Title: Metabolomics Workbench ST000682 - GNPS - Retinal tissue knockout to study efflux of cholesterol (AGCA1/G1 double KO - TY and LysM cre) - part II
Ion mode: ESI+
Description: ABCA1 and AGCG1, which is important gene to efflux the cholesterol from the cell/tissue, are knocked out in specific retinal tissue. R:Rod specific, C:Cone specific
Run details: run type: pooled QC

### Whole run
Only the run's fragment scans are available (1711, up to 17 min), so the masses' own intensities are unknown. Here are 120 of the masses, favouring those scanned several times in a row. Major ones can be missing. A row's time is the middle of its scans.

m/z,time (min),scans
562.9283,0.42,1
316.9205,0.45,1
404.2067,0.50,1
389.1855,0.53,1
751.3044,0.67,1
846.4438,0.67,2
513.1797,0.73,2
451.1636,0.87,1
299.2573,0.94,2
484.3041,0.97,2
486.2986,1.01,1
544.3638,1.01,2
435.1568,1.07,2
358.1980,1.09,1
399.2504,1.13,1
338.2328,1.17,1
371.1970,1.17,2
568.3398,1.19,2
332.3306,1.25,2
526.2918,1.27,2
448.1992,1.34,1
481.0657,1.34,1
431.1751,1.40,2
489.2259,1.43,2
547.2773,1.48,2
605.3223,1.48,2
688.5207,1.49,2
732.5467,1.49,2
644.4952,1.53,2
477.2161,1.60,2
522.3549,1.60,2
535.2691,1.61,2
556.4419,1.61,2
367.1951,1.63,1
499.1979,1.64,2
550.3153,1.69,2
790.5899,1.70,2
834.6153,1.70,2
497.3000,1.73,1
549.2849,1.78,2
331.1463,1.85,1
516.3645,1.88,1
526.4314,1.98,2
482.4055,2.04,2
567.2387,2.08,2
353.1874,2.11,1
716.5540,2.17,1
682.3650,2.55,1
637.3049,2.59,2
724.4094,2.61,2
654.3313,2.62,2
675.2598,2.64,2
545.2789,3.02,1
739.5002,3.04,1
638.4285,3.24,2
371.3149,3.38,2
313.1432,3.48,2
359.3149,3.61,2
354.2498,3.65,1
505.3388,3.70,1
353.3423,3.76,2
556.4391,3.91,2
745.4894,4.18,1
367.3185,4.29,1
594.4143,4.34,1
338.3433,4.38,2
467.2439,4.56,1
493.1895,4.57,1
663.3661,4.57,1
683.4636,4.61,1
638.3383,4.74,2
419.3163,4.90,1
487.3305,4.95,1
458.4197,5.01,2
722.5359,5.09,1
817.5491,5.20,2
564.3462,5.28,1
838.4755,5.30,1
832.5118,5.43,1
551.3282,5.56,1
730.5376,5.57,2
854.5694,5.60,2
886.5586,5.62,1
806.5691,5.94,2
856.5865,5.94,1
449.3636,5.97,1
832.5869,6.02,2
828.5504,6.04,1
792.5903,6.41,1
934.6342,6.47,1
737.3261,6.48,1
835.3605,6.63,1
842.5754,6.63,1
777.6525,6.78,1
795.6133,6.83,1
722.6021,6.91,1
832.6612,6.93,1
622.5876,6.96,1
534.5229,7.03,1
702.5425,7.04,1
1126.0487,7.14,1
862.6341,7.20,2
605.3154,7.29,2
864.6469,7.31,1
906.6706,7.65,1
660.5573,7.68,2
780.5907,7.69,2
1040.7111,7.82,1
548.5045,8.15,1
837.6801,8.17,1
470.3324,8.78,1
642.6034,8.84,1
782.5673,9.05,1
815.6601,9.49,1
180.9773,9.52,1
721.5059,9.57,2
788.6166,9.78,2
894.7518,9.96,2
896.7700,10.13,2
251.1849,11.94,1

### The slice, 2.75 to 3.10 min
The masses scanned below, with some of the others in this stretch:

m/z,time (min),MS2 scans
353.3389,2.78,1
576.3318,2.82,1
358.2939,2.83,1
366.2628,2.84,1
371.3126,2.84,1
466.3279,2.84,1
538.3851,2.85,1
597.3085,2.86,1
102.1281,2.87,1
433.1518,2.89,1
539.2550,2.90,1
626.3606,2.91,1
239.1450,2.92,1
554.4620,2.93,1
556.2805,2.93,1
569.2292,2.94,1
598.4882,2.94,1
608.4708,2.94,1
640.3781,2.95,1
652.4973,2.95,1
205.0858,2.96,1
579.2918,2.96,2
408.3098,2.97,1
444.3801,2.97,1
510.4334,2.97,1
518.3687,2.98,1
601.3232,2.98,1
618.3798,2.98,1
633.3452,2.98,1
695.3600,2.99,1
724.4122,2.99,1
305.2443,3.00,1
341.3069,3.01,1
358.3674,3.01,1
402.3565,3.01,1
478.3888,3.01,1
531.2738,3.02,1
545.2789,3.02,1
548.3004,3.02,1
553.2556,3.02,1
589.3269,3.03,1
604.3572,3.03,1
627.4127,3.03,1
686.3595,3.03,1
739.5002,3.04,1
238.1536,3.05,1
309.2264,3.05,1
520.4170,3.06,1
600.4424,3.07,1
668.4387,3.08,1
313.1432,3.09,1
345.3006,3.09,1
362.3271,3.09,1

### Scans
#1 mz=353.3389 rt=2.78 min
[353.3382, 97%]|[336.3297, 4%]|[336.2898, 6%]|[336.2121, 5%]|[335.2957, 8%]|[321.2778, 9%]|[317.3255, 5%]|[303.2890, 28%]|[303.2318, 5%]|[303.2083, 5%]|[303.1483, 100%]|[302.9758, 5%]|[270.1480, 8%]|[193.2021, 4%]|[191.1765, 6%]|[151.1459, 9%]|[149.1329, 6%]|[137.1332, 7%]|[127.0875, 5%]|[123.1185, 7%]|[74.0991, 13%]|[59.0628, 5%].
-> By mass alone: 149.1329 C11H17+, 137.1332 C10H17+, 127.0875 C6H11N2O+. No confident formula. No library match.

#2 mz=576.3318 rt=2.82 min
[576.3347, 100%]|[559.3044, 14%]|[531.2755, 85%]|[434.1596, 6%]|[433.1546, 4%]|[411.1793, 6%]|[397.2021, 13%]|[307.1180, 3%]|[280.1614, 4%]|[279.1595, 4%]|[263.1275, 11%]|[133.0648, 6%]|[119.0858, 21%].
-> Mass differences fit NH3 to 559.3044, C2H7N to 531.2755. By mass alone: 119.0858 C9H11+. Candidate ion formulas, none certain: C35H46NO6+, score 0.56. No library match.

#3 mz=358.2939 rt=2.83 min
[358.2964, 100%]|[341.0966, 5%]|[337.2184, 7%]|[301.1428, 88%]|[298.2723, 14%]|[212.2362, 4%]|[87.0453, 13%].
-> Mass differences fit C2H4O2 to 298.2723. Best ion formula, uncertain: C20H40NO4+. Possibly formed in the source.

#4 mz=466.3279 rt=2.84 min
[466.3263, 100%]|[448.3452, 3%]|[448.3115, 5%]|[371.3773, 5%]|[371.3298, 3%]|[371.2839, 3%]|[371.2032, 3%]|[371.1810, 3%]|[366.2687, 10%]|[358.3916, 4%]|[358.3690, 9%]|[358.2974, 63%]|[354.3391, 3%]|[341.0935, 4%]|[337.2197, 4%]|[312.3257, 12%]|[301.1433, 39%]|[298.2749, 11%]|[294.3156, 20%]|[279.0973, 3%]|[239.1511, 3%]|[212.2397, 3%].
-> Composition C23H49NO6P+; not identified further. This scan alone may not settle the call.

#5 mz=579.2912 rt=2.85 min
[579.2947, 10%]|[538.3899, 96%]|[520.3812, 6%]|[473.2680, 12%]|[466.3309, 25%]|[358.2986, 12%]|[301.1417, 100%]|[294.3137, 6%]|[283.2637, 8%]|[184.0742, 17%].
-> Best ion formula, uncertain: C32H44NaO8+. This scan alone may not settle the call. Some main peaks are unassigned, so the spectrum may be mixed.

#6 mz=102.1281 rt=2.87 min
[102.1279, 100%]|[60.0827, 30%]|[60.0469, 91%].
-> Best ion formula, uncertain: C6H16N+.

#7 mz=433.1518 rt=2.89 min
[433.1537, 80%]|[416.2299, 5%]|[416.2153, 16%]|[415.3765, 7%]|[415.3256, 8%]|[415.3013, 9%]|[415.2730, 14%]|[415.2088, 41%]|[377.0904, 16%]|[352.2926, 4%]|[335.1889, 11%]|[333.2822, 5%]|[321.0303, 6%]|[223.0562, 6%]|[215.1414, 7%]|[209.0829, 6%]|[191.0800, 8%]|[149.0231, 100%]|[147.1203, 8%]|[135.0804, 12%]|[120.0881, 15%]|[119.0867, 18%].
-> Mass differences fit C4H8 to 377.0904. By mass alone: 119.0867 C9H11+. No confident formula. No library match.

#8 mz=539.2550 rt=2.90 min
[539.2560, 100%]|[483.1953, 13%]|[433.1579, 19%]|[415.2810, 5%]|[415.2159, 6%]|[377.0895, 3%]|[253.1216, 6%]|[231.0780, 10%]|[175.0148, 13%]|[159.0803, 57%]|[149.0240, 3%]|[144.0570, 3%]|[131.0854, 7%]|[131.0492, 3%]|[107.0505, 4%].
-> Mass differences fit C4H8 to 483.1953. By mass alone: 131.0854 C10H11+. No confident formula. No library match.

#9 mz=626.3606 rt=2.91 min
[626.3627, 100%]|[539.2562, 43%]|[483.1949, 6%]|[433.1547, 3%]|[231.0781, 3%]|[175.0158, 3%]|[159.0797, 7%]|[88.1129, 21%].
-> By mass alone: 88.1129 C5H14N+. Candidate ion formulas, none certain: C36H53NO6P+, score 0.11. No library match.

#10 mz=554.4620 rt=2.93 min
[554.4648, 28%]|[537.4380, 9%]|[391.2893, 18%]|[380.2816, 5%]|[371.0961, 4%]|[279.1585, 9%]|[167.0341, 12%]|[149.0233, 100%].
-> Best ion formula, uncertain: C29H64NO8+. The call may need more than this one scan.

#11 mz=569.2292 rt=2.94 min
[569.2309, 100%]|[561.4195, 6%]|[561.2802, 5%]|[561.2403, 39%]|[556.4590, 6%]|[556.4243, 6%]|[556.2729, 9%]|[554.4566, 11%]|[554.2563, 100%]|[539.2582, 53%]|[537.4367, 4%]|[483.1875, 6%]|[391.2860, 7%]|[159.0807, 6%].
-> Best ion formula, uncertain: C33H38KO6+. Another ion of the same compound would help confirm this. Some main peaks are unassigned, so the spectrum may be mixed.

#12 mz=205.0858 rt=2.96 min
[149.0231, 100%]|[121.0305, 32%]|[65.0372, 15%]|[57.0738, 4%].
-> Mass differences fit C4H8 to 149.0231. [M+H-H2O]+ of C12H14O4, probably Monobutyl phthalate, CCCCOC(=O)c1ccccc1C(=O)O. Class: Benzene and substituted derivatives. This scan alone may not settle the call.
Possible structures for C12H14O4 [M+H-H2O]+ (probability): Monobutyl phthalate, CCCCOC(=O)c1ccccc1C(=O)O, p=84% | none of these, p=16%

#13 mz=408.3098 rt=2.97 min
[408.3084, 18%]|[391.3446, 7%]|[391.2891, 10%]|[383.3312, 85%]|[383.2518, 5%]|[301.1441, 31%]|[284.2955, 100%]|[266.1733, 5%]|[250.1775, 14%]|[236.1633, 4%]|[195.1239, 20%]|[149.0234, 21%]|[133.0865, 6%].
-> Best ion formula, uncertain: C24H42NO4+.

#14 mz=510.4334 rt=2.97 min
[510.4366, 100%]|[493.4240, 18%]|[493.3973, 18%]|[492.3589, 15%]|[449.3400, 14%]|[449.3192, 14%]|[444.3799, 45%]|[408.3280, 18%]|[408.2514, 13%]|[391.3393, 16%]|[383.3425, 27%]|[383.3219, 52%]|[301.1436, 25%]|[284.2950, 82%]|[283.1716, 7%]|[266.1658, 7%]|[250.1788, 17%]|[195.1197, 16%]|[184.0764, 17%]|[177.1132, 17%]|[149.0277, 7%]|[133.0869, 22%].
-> By mass alone: 133.0869 C6H13O3+. Candidate ion formulas, none certain: C31H60NO2S+, score 0.46. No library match.

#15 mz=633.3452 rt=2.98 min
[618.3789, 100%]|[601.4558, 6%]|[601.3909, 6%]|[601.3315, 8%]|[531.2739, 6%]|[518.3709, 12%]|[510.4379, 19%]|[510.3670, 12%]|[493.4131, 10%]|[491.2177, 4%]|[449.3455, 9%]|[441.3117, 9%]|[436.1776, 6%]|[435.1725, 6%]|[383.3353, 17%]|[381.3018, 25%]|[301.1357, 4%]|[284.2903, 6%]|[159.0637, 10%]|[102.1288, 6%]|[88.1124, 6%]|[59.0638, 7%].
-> By mass alone: 102.1288 C6H16N+, 88.1124 C5H14N+. No confident formula. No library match.

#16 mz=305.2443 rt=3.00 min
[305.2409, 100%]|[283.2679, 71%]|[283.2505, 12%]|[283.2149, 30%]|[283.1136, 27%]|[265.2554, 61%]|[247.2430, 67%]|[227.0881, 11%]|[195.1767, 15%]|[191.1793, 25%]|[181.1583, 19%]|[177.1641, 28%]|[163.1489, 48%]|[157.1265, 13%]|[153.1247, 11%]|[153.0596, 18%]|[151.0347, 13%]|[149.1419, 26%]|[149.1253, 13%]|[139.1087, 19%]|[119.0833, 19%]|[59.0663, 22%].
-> No confident formula. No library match.

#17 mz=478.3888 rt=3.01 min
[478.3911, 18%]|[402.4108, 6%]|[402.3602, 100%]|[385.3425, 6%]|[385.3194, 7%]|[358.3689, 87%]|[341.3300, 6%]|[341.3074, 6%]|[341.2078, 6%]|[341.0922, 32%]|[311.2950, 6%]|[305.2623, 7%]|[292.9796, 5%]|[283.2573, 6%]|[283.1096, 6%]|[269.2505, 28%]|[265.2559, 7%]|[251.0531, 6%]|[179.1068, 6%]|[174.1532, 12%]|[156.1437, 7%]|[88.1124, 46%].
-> Best ion formula, uncertain: C29H52NO4+.

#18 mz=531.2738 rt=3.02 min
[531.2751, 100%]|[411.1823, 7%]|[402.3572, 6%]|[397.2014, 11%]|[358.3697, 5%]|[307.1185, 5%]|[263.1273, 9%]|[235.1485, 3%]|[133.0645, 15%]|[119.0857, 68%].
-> Best ion formula, uncertain: C33H39O6+. Another ion of the same compound would help confirm this.

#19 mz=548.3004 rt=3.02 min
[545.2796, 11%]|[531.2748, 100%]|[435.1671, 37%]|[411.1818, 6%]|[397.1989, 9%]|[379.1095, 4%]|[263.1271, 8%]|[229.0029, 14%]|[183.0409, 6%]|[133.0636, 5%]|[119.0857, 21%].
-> Mass differences fit NH3 to 531.2748. Best ion formula, uncertain: C33H42NO6+.

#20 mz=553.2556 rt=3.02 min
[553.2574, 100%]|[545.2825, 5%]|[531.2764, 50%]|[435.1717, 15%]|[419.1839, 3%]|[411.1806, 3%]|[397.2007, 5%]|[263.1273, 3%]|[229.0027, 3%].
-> Best ion formula, uncertain: C33H38NaO6+. Another ion of the same compound would help confirm this.

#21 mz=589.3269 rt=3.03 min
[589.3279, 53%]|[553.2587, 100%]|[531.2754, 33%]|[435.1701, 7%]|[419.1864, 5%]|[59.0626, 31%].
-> Best ion formula, uncertain: C35H45N2O6+. Another ion of the same compound would help confirm this. Some main peaks are unassigned, so the spectrum may be mixed.

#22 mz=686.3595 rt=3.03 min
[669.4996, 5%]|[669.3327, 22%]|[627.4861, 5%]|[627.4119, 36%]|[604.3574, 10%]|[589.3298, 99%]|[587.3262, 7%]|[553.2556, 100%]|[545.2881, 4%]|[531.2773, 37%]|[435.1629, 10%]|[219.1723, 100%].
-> Mass differences fit NH3 to 669.3327. Candidate ion formulas, none certain: C43H48N3O5+, score 0.17. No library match.

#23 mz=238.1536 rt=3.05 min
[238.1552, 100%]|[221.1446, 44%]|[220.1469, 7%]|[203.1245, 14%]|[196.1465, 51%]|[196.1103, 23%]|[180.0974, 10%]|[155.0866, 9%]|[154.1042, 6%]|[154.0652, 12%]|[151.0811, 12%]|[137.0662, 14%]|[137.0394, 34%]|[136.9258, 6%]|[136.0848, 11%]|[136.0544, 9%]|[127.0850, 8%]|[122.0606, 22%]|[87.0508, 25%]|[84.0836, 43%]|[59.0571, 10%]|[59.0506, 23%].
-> By mass alone: 122.0606 C7H8NO+. No confident formula. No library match.

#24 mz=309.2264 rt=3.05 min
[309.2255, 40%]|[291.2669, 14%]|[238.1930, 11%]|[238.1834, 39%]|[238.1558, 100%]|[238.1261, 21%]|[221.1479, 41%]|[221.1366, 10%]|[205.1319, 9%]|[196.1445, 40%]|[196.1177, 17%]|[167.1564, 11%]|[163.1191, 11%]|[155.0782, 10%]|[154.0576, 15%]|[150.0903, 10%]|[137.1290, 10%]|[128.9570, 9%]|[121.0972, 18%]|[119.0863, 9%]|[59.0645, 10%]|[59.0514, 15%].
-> Best ion formula, uncertain: C15H33O6+. The call may need more than this one scan.

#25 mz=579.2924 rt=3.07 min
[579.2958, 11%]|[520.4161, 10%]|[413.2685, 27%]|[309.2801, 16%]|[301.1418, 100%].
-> Best ion formula, uncertain: C32H44NaO8+.

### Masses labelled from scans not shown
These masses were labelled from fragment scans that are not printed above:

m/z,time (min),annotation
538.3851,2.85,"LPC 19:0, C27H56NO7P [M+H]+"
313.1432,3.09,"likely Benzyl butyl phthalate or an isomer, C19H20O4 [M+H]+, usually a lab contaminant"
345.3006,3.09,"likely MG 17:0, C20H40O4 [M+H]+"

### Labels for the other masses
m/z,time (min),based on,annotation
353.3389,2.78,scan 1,unknown
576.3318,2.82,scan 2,unknown
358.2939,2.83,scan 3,tentatively C20H40NO4+
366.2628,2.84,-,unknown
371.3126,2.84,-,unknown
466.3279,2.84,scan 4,probably C23H49NO6P+
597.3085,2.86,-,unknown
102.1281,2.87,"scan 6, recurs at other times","tentatively C6H16N+ (perhaps background, or a peak's tail)"
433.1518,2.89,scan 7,unknown
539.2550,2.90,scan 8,unknown
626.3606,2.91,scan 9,unknown
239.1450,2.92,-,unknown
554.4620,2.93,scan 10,tentatively C29H64NO8+
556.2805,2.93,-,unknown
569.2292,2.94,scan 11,tentatively C33H38KO6+ (the spectrum may be mixed)
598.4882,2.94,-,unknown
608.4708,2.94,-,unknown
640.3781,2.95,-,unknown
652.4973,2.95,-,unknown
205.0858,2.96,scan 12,"likely Monobutyl phthalate, C12H14O4 [M+H-H2O]+, usually a lab contaminant"
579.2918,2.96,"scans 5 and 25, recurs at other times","tentatively C32H44NaO8+ (the spectrum may be mixed) (perhaps background, or a peak's tail)"
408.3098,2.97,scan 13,tentatively C24H42NO4+
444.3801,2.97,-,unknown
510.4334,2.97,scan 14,unknown
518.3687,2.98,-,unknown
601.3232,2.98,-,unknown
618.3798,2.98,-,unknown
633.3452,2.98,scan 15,unknown
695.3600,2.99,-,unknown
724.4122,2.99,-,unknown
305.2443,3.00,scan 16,unknown
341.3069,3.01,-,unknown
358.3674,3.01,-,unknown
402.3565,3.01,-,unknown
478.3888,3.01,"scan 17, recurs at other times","tentatively C29H52NO4+ (perhaps background, or a peak's tail)"
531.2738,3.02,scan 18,tentatively C33H39O6+
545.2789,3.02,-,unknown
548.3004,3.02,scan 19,tentatively C33H42NO6+
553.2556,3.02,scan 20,tentatively C33H38NaO6+
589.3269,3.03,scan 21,tentatively C35H45N2O6+ (the spectrum may be mixed)
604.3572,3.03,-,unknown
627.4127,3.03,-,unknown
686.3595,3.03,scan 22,unknown
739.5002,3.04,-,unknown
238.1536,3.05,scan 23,unknown
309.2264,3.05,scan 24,tentatively C15H33O6+
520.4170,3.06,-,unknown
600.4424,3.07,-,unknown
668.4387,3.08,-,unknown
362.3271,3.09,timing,probably [M+NH4]+ of the molecule that gives 345.3006 (likely MG 17:0)

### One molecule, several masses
- At 3.09 min, 2 masses probably come from one molecule, likely MG 17:0 (C20H40O4): 345.3006 [M+H]+ and 362.3271 [M+NH4]+.